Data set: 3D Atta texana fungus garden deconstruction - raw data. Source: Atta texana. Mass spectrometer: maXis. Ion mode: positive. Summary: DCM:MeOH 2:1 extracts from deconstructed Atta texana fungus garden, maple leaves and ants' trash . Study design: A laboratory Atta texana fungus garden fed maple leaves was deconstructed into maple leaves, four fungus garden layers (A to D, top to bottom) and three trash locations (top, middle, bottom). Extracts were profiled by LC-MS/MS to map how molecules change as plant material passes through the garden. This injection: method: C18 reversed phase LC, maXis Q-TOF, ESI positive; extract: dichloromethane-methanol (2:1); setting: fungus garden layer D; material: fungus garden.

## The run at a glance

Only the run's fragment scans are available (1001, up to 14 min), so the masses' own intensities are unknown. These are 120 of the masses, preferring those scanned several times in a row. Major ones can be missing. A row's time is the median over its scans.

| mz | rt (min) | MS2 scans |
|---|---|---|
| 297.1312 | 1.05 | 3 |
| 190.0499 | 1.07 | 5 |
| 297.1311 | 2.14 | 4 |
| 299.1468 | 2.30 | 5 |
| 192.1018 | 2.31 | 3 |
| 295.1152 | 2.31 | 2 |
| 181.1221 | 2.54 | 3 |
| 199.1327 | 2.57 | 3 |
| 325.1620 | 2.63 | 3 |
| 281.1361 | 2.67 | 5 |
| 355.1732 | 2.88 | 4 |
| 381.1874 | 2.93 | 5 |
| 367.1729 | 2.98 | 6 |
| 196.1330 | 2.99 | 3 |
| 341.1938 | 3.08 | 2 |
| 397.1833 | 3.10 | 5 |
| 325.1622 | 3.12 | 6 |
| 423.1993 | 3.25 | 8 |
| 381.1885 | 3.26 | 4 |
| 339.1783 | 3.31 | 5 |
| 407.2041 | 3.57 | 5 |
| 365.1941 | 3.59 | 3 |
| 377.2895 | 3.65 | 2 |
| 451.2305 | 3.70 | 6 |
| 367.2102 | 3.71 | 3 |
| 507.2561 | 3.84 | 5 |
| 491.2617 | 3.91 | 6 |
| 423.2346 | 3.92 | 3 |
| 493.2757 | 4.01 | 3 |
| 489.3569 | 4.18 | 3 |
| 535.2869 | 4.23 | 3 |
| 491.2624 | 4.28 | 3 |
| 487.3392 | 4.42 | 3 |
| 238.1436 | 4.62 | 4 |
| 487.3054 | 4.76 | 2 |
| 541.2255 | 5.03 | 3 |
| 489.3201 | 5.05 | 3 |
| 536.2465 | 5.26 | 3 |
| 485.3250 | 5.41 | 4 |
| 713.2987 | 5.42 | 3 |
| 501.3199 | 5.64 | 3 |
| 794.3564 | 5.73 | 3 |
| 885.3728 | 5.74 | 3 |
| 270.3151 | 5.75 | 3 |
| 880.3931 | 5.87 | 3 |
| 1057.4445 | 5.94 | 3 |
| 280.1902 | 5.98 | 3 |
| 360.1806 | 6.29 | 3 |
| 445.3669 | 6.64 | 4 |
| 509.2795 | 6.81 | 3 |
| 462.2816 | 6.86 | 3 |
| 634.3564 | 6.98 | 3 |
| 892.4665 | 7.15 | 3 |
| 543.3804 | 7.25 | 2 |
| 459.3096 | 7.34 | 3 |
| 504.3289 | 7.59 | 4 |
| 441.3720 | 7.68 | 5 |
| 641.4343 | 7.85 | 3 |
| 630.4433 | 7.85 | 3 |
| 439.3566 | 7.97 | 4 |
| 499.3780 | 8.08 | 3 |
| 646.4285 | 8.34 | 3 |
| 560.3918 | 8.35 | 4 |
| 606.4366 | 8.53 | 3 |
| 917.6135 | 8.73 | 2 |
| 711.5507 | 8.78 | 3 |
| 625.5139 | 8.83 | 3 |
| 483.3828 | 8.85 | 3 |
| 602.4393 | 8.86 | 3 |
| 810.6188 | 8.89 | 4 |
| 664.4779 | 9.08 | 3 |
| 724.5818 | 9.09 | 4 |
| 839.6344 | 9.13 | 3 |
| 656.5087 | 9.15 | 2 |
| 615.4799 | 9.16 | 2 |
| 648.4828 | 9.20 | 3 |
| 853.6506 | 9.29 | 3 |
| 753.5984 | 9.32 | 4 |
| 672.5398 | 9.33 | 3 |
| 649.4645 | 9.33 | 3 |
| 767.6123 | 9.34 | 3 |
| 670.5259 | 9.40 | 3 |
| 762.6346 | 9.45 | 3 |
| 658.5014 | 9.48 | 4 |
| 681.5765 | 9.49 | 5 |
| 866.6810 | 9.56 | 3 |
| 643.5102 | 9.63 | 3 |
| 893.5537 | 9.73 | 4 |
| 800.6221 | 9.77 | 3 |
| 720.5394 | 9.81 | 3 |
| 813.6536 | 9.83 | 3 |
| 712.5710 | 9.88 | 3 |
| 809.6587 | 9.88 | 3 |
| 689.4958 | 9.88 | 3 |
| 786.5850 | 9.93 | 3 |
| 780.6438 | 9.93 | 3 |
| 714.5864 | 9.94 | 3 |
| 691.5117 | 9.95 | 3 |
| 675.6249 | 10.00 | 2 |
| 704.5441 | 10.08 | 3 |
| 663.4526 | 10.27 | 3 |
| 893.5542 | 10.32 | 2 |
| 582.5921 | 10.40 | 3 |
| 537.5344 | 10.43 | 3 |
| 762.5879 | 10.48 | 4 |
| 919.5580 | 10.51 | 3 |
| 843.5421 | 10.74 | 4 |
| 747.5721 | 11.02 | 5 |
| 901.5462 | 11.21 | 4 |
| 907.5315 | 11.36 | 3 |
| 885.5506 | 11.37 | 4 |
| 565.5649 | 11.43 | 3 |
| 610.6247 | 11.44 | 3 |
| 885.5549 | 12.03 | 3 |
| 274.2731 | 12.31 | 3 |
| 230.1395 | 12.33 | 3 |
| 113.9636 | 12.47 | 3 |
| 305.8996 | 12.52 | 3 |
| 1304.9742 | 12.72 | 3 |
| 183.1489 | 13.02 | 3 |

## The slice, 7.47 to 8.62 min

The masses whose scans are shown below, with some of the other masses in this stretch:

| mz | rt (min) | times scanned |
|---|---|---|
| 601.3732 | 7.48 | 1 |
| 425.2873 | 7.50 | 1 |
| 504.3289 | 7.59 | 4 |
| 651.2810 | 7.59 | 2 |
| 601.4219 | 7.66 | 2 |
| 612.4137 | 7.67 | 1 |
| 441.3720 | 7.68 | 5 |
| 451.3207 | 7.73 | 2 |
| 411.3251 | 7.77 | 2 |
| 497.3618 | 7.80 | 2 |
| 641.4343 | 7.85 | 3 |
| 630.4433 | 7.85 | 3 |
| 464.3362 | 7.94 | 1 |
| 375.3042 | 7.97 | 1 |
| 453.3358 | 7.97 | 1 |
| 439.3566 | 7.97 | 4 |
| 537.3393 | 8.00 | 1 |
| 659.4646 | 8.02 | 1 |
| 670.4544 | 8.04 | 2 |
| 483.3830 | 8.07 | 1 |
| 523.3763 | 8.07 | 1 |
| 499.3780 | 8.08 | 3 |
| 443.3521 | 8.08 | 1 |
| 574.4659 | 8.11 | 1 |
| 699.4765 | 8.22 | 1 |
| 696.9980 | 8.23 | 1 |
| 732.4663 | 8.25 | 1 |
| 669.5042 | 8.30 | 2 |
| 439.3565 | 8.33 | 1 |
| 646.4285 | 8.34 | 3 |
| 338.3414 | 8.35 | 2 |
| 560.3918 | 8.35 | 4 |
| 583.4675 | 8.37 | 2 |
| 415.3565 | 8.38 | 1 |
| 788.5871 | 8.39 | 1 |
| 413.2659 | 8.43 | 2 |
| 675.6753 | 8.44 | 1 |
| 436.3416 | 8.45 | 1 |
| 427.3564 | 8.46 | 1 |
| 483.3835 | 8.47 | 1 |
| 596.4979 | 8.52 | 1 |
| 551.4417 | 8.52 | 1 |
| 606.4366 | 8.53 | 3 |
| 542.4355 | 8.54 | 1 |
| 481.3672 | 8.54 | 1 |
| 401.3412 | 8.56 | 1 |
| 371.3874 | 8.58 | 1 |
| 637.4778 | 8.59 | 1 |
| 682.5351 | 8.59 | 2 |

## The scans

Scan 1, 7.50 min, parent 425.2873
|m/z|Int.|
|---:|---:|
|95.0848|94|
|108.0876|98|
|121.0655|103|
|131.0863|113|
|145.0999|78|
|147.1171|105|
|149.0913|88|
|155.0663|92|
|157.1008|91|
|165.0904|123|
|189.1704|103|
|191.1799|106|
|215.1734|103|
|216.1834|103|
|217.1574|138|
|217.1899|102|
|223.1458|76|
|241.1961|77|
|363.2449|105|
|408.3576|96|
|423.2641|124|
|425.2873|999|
Best ion formula, uncertain: C24H41O6+. This scan alone may not settle the call.

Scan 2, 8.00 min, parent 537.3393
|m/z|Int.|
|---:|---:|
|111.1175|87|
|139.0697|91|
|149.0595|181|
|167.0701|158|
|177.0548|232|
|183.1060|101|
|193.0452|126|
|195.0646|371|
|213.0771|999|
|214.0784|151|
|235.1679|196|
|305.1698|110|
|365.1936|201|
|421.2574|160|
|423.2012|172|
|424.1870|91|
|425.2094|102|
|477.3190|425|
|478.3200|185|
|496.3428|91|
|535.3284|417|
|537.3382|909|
Precursor loses C2H4O2 to 477.3190. Small ions: 111.1175 C8H15+. Formula: undetermined. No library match.

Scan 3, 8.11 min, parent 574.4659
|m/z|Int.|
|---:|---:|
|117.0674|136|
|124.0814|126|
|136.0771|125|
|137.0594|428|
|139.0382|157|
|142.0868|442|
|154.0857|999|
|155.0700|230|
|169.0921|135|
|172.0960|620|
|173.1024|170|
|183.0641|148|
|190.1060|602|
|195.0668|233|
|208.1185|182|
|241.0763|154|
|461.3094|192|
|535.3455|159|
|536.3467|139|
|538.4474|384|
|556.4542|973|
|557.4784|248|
Best ion formula, uncertain: C32H64NO7+.
Peak assignments:
137.0594 = C8H9O2+
139.0382 = C7H7O3+
142.0868 = C7H12NO2+
154.0857 = C8H12NO2+
155.0700 = C8H11O3+
172.0960 = C8H14NO3+
183.0641 = C9H11O4+
208.1185 = C8H18NO5+
538.4474 = C32H60NO5+ (loss of 2 H2O)
556.4542 = C32H62NO6+ (loss of H2O)

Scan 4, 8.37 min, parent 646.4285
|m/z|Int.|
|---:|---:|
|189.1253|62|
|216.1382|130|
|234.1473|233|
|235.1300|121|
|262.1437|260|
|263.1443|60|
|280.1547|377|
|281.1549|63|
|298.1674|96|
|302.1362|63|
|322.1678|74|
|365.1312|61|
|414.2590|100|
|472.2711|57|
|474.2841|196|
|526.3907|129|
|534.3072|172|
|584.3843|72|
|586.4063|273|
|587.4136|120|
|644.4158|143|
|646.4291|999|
C35H61NNaO8+; most likely C35H61NO8 as [M+Na]+. No structure assigned. This scan alone may not settle the call.
Peak assignments:
189.1253 = C11H18NaO+
216.1382 = C14H18NO+
234.1473 = C12H21NNaO2+
235.1300 = C12H20NaO3+
262.1437 = C15H20NO3+
280.1547 = C15H22NO4+
302.1362 = C15H21NNaO4+
474.2841 = C25H41NNaO6+
526.3907 = C33H52NO4+
586.4063 = C33H57NNaO6+ (loss of C2H4O2)
587.4136 = C33H58NNaO6+•
646.4291 = C35H61NNaO8+ precursor

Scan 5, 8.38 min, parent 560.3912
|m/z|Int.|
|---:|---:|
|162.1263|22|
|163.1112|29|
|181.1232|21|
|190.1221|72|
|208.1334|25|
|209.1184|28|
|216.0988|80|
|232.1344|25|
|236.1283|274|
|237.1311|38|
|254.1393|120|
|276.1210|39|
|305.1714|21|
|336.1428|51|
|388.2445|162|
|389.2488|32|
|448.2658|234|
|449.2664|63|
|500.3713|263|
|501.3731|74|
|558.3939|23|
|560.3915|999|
C31H55NNaO6+; most likely C31H55NO6 as [M+Na]+. No structure assigned.
Peak assignments:
163.1112 = C11H15O+
190.1221 = C12H16NO+
208.1334 = C12H18NO2+
216.0988 = C11H15NNaO2+
236.1283 = C13H18NO3+
254.1393 = C13H20NO4+
276.1210 = C13H19NNaO4+
305.1714 = C16H26NaO4+
336.1428 = C15H23NNaO6+
388.2445 = C21H35NNaO4+
448.2658 = C23H39NNaO6+
500.3713 = C29H51NNaO4+ (loss of C2H4O2)
560.3915 = C31H55NNaO6+ precursor

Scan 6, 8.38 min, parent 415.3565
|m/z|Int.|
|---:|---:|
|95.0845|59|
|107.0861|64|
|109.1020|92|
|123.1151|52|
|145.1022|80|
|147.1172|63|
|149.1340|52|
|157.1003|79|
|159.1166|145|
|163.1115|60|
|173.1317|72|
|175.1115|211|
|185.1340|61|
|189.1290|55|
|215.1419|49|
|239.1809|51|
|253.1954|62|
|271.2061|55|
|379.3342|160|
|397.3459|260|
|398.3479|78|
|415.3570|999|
C28H47O2+; most likely C28H46O2 as [M+H]+. No structure assigned.
Structure candidates for C28H46O2 [M+H]+, most likely first:
CC(C)C(C)CCC(C)C1CCC2C3C(C=O)=C4CC(O)CCC4(C)C3CCC12C, p=17%
7-Ketocampesterol, CC(C)C(C)CCC(C)C1CCC2C3C(=O)C=C4CC(O)CCC4(C)C3CCC12C, p=12%
CCC(CCCC1CCC2C3C(=O)C=C4CC(O)CCC4(C)C3CCC12C)C(C)C, p=3%
other, p=68%
Peak assignments:
95.0845 = C7H11+
107.0861 = C8H11+
109.1020 = C8H13+
147.1172 = C11H15+
157.1003 = C12H13+
159.1166 = C12H15+
163.1115 = C11H15O+
173.1317 = C13H17+
175.1115 = C12H15O+
215.1419 = C15H19O+
271.2061 = C19H27O+
379.3342 = C28H43+ (loss of 2 H2O)
397.3459 = C28H45O+ (loss of H2O)
415.3570 = C28H47O2+ precursor

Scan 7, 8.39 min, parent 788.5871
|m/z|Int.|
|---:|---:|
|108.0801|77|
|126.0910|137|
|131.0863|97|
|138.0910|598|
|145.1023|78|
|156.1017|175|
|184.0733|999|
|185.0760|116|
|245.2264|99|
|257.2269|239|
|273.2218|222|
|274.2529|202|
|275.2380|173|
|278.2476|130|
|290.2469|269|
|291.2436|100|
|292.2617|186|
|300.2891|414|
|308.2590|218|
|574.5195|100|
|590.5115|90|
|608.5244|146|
Precursor loses C6H12O6 to 608.5244. Small ions: 108.0801 C7H10N+. Formula: undetermined. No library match.

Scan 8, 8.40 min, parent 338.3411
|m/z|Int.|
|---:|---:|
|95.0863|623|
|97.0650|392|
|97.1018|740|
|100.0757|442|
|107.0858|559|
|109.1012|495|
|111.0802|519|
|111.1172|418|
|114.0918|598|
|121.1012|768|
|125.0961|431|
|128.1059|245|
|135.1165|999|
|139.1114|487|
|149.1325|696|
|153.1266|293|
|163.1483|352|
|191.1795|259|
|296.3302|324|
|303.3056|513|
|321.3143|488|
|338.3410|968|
FA 22:1 amide, C22H43NO, [M+H]+ (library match).
Peak assignments:
95.0863 = C7H11+
97.1018 = C7H13+
100.0757 = C5H10NO+
107.0858 = C8H11+
109.1012 = C8H13+
111.1172 = C8H15+
114.0918 = C6H12NO+
121.1012 = C9H13+
125.0961 = C8H13O+
128.1059 = C7H14NO+
135.1165 = C10H15+
139.1114 = C9H15O+
149.1325 = C11H17+
153.1266 = C10H17O+
163.1483 = C12H19+
296.3302 = C20H42N+ (loss of C2H2O)
303.3056 = C22H39+ (loss of H2O + NH3)
321.3143 = C22H41O+ (loss of NH3)
338.3410 = C22H44NO+ precursor

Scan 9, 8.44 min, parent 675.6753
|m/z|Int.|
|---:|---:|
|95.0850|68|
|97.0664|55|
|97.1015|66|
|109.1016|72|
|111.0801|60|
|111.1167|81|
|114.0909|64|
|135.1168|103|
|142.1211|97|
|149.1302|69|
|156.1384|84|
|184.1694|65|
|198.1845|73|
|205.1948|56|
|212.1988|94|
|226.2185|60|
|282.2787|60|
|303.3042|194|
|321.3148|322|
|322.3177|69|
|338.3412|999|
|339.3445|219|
Ion formula C44H87N2O2+; adduct and structure open. Likely class: Fatty Acyls.
Peak assignments:
95.0850 = C7H11+
97.1015 = C7H13+
109.1016 = C8H13+
111.0801 = C7H11O+
111.1167 = C8H15+
114.0909 = C6H12NO+
135.1168 = C10H15+
156.1384 = C9H18NO+
184.1694 = C11H22NO+
198.1845 = C12H24NO+
205.1948 = C15H25+
282.2787 = C18H36NO+
303.3042 = C22H39+
321.3148 = C22H41O+
338.3412 = C22H44NO+

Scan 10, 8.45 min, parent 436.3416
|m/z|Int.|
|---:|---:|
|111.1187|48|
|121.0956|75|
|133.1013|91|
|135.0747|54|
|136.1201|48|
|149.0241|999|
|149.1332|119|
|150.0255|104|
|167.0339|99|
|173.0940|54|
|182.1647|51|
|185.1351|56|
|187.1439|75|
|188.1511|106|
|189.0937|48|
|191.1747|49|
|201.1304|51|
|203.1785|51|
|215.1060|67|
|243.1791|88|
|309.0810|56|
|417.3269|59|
Ion formula C26H46NO4+; adduct and structure open. Likely class: Benzene and substituted derivatives.
Peak assignments:
133.1013 = C10H13+
149.0241 = C8H5O3+
149.1332 = C11H17+
167.0339 = C8H7O4+
203.1785 = C15H23+
215.1060 = C14H15O2+

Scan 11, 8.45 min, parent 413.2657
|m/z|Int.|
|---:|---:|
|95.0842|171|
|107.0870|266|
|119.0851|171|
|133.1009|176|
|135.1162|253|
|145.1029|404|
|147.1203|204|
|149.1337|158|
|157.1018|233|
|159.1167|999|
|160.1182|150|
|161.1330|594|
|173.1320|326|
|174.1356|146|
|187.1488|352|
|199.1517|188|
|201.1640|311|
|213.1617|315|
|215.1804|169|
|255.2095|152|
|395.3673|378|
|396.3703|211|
C24H38NaO4+; most likely C24H38O4 as [M+Na]+. No structure assigned.
Peak assignments:
119.0851 = C9H11+
133.1009 = C10H13+
135.1162 = C10H15+
157.1018 = C12H13+
159.1167 = C12H15+
161.1330 = C12H17+
173.1320 = C13H17+
187.1488 = C14H19+
201.1640 = C15H21+
255.2095 = C19H27+

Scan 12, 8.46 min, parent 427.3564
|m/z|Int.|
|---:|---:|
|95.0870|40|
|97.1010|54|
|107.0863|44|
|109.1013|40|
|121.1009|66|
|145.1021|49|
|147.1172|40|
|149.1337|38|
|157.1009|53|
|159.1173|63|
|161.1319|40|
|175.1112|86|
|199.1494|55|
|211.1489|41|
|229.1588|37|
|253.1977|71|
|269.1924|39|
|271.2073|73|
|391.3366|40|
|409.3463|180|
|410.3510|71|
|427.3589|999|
C29H47O2+; most likely C29H46O2 as [M+H]+. No structure assigned.
Peak assignments:
97.1010 = C7H13+
107.0863 = C8H11+
109.1013 = C8H13+
121.1009 = C9H13+
147.1172 = C11H15+
157.1009 = C12H13+
159.1173 = C12H15+
161.1319 = C12H17+
175.1112 = C12H15O+
211.1489 = C16H19+
229.1588 = C16H21O+
391.3366 = C29H43+ (loss of 2 H2O)
409.3463 = C29H45O+ (loss of H2O)
427.3589 = C29H47O2+ precursor

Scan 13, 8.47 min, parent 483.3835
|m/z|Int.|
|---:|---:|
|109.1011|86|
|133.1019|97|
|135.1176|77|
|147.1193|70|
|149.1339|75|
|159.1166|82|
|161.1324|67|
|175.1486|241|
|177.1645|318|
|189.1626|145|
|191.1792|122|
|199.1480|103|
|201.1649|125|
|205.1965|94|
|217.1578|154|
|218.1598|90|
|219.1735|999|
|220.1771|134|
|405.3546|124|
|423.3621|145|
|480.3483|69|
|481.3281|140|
C32H51O3+; most likely C32H50O3 as [M+H]+. No structure assigned.
Peak assignments:
109.1011 = C8H13+
133.1019 = C10H13+
135.1176 = C10H15+
159.1166 = C12H15+
161.1324 = C12H17+
175.1486 = C13H19+
177.1645 = C13H21+
191.1792 = C14H23+
199.1480 = C15H19+
217.1578 = C15H21O+
219.1735 = C15H23O+
423.3621 = C30H47O+ (loss of C2H4O2)

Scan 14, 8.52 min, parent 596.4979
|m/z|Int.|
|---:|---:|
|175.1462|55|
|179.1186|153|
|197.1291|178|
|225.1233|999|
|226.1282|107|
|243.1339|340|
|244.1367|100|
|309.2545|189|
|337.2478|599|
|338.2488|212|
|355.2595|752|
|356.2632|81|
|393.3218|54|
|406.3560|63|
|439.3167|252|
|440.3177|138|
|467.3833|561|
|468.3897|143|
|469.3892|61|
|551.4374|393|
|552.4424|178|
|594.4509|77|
Formula candidates: C34H66N3O5+ 0.08. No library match.

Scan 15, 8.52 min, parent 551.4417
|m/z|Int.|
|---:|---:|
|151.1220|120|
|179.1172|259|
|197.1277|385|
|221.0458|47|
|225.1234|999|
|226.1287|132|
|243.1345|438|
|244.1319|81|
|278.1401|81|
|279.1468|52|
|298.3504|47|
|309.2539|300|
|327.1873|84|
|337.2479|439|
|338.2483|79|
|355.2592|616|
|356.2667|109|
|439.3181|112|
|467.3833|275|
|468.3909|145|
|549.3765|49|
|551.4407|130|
Best ion formula, uncertain: C32H59N2O5+.
Peak assignments:
151.1220 = C9H15N2+
179.1172 = C10H15N2O+
197.1277 = C10H17N2O2+
225.1234 = C11H17N2O3+
243.1345 = C11H19N2O4+
244.1319 = C15H18NO2+
309.2539 = C18H33N2O2+
337.2479 = C19H33N2O3+
355.2592 = C19H35N2O4+
439.3181 = C24H43N2O5+
467.3833 = C27H51N2O4+ (loss of C5H8O)
551.4407 = C32H59N2O5+ precursor

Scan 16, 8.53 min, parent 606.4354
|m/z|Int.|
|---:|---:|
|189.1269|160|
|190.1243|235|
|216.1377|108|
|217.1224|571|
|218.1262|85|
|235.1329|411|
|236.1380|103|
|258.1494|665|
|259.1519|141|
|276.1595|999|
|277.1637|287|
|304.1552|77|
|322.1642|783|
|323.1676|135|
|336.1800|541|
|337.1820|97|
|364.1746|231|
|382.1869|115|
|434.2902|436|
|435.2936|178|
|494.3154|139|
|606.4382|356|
Best ion formula, uncertain: C35H60NO7+. This scan alone may not settle the call.
Peak assignments:
189.1269 = C13H17O+
216.1377 = C14H18NO+
217.1224 = C14H17O2+
235.1329 = C14H19O3+
258.1494 = C16H20NO2+
276.1595 = C16H22NO3+
304.1552 = C17H22NO4+
322.1642 = C17H24NO5+
336.1800 = C18H26NO5+
364.1746 = C19H26NO6+
382.1869 = C19H28NO7+
434.2902 = C25H40NO5+
606.4382 = C35H60NO7+ precursor

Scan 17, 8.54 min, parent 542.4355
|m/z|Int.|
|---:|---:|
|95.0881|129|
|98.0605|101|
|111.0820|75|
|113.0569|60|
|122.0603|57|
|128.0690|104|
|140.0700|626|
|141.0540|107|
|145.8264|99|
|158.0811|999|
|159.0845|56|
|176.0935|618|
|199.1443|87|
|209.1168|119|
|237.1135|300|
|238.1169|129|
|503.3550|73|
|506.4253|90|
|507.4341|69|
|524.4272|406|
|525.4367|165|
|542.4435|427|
Precursor loses H2O to 524.4272. Small ions: 158.0811 C7H12NO3+, 122.0603 C7H8NO+, 98.0605 C5H8NO+. Formula: undetermined. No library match.

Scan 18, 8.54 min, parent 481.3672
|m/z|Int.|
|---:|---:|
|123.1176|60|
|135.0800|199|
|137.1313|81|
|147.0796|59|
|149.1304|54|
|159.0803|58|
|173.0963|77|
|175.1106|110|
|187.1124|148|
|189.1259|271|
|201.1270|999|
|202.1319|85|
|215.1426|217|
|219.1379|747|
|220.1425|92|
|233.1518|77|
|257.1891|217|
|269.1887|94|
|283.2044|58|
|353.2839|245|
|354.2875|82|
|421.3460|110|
Best ion formula, uncertain: C32H49O3+.
Peak assignments:
123.1176 = C9H15+
135.0800 = C9H11O+
147.0796 = C10H11O+
159.0803 = C11H11O+
173.0963 = C12H13O+
175.1106 = C12H15O+
187.1124 = C13H15O+
201.1270 = C14H17O+
215.1426 = C15H19O+
219.1379 = C14H19O2+
257.1891 = C18H25O+
269.1887 = C19H25O+
283.2044 = C20H27O+
353.2839 = C25H37O+
421.3460 = C30H45O+ (loss of C2H4O2)

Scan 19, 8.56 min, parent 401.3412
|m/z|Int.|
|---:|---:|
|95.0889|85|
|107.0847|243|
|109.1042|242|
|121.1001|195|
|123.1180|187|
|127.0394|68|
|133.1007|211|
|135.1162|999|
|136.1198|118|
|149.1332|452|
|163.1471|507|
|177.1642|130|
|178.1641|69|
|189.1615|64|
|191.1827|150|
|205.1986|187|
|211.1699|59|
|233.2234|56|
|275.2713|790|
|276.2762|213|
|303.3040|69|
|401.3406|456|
Small ions: 135.1162 C10H15+, 133.1007 C10H13+, 127.0394 C6H7O3+, 107.0847 C8H11+. Formula: undetermined. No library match.

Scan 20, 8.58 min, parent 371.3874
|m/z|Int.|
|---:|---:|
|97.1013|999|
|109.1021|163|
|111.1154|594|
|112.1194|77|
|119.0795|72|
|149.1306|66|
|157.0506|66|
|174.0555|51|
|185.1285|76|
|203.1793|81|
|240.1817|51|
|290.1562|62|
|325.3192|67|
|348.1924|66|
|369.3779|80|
Best ion formula, uncertain: C24H51O2+. This scan alone may not settle the call.
Peak assignments:
97.1013 = C7H13+

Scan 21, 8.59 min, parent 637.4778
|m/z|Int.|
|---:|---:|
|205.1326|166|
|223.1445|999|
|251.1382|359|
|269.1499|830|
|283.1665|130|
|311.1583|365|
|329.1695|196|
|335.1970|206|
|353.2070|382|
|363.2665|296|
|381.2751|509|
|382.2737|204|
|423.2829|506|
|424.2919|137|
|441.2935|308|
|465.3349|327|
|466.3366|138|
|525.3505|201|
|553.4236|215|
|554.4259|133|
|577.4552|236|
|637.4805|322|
Best ion formula, uncertain: C39H66NaO5+.
Peak assignments:
269.1499 = C16H22NaO2+
283.1665 = C17H24NaO2+
335.1970 = C21H28NaO2+
353.2070 = C21H30NaO3+
363.2665 = C24H36NaO+
381.2751 = C24H38NaO2+
465.3349 = C29H46NaO3+
637.4805 = C39H66NaO5+ precursor

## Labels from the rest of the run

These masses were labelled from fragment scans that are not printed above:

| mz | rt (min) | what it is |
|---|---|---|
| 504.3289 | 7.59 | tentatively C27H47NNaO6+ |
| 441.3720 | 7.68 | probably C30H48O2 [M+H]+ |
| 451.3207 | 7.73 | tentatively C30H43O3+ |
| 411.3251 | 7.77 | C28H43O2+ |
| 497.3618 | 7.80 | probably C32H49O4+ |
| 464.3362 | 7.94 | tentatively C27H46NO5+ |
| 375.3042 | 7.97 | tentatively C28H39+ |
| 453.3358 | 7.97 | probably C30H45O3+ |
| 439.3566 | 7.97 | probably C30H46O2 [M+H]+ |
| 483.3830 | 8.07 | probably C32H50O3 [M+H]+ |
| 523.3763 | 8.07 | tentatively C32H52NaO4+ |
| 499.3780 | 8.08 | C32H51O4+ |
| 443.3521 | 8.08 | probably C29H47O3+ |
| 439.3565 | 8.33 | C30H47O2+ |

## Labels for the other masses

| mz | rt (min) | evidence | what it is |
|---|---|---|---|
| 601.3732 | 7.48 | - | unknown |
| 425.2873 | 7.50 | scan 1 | tentatively C24H41O6+ |
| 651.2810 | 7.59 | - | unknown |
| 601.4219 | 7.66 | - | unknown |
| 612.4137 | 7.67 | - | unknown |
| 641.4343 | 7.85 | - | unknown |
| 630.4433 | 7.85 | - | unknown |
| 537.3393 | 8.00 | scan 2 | unknown |
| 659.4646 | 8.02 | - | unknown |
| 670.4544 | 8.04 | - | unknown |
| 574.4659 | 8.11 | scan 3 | tentatively C32H64NO7+ |
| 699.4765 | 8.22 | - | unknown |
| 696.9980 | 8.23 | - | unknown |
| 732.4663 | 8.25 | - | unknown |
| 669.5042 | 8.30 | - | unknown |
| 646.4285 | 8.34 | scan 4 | probably C35H61NO8 [M+Na]+ |
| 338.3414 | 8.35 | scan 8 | putatively FA 22:1 amide, C22H43NO [M+H]+, usually a lab contaminant |
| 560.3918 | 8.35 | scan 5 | probably C31H55NO6 [M+Na]+ |
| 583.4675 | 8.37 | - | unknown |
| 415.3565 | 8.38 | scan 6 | probably C28H46O2 [M+H]+ |
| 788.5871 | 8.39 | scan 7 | unknown |
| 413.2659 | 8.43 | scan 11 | probably C24H38O4 [M+Na]+ |
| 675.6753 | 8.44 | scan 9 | C44H87N2O2+ |
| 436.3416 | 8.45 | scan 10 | C26H46NO4+ |
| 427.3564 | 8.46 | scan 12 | probably C29H46O2 [M+H]+ |
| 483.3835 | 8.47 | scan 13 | probably C32H50O3 [M+H]+ |
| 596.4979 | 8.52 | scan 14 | unknown |
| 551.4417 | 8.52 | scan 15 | tentatively C32H59N2O5+ |
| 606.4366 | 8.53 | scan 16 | tentatively C35H60NO7+ |
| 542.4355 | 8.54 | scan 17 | unknown |
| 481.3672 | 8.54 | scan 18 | tentatively C32H49O3+ |
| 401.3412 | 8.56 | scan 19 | unknown |
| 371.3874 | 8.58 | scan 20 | tentatively C24H51O2+ |
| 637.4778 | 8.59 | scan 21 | tentatively C39H66NaO5+ |
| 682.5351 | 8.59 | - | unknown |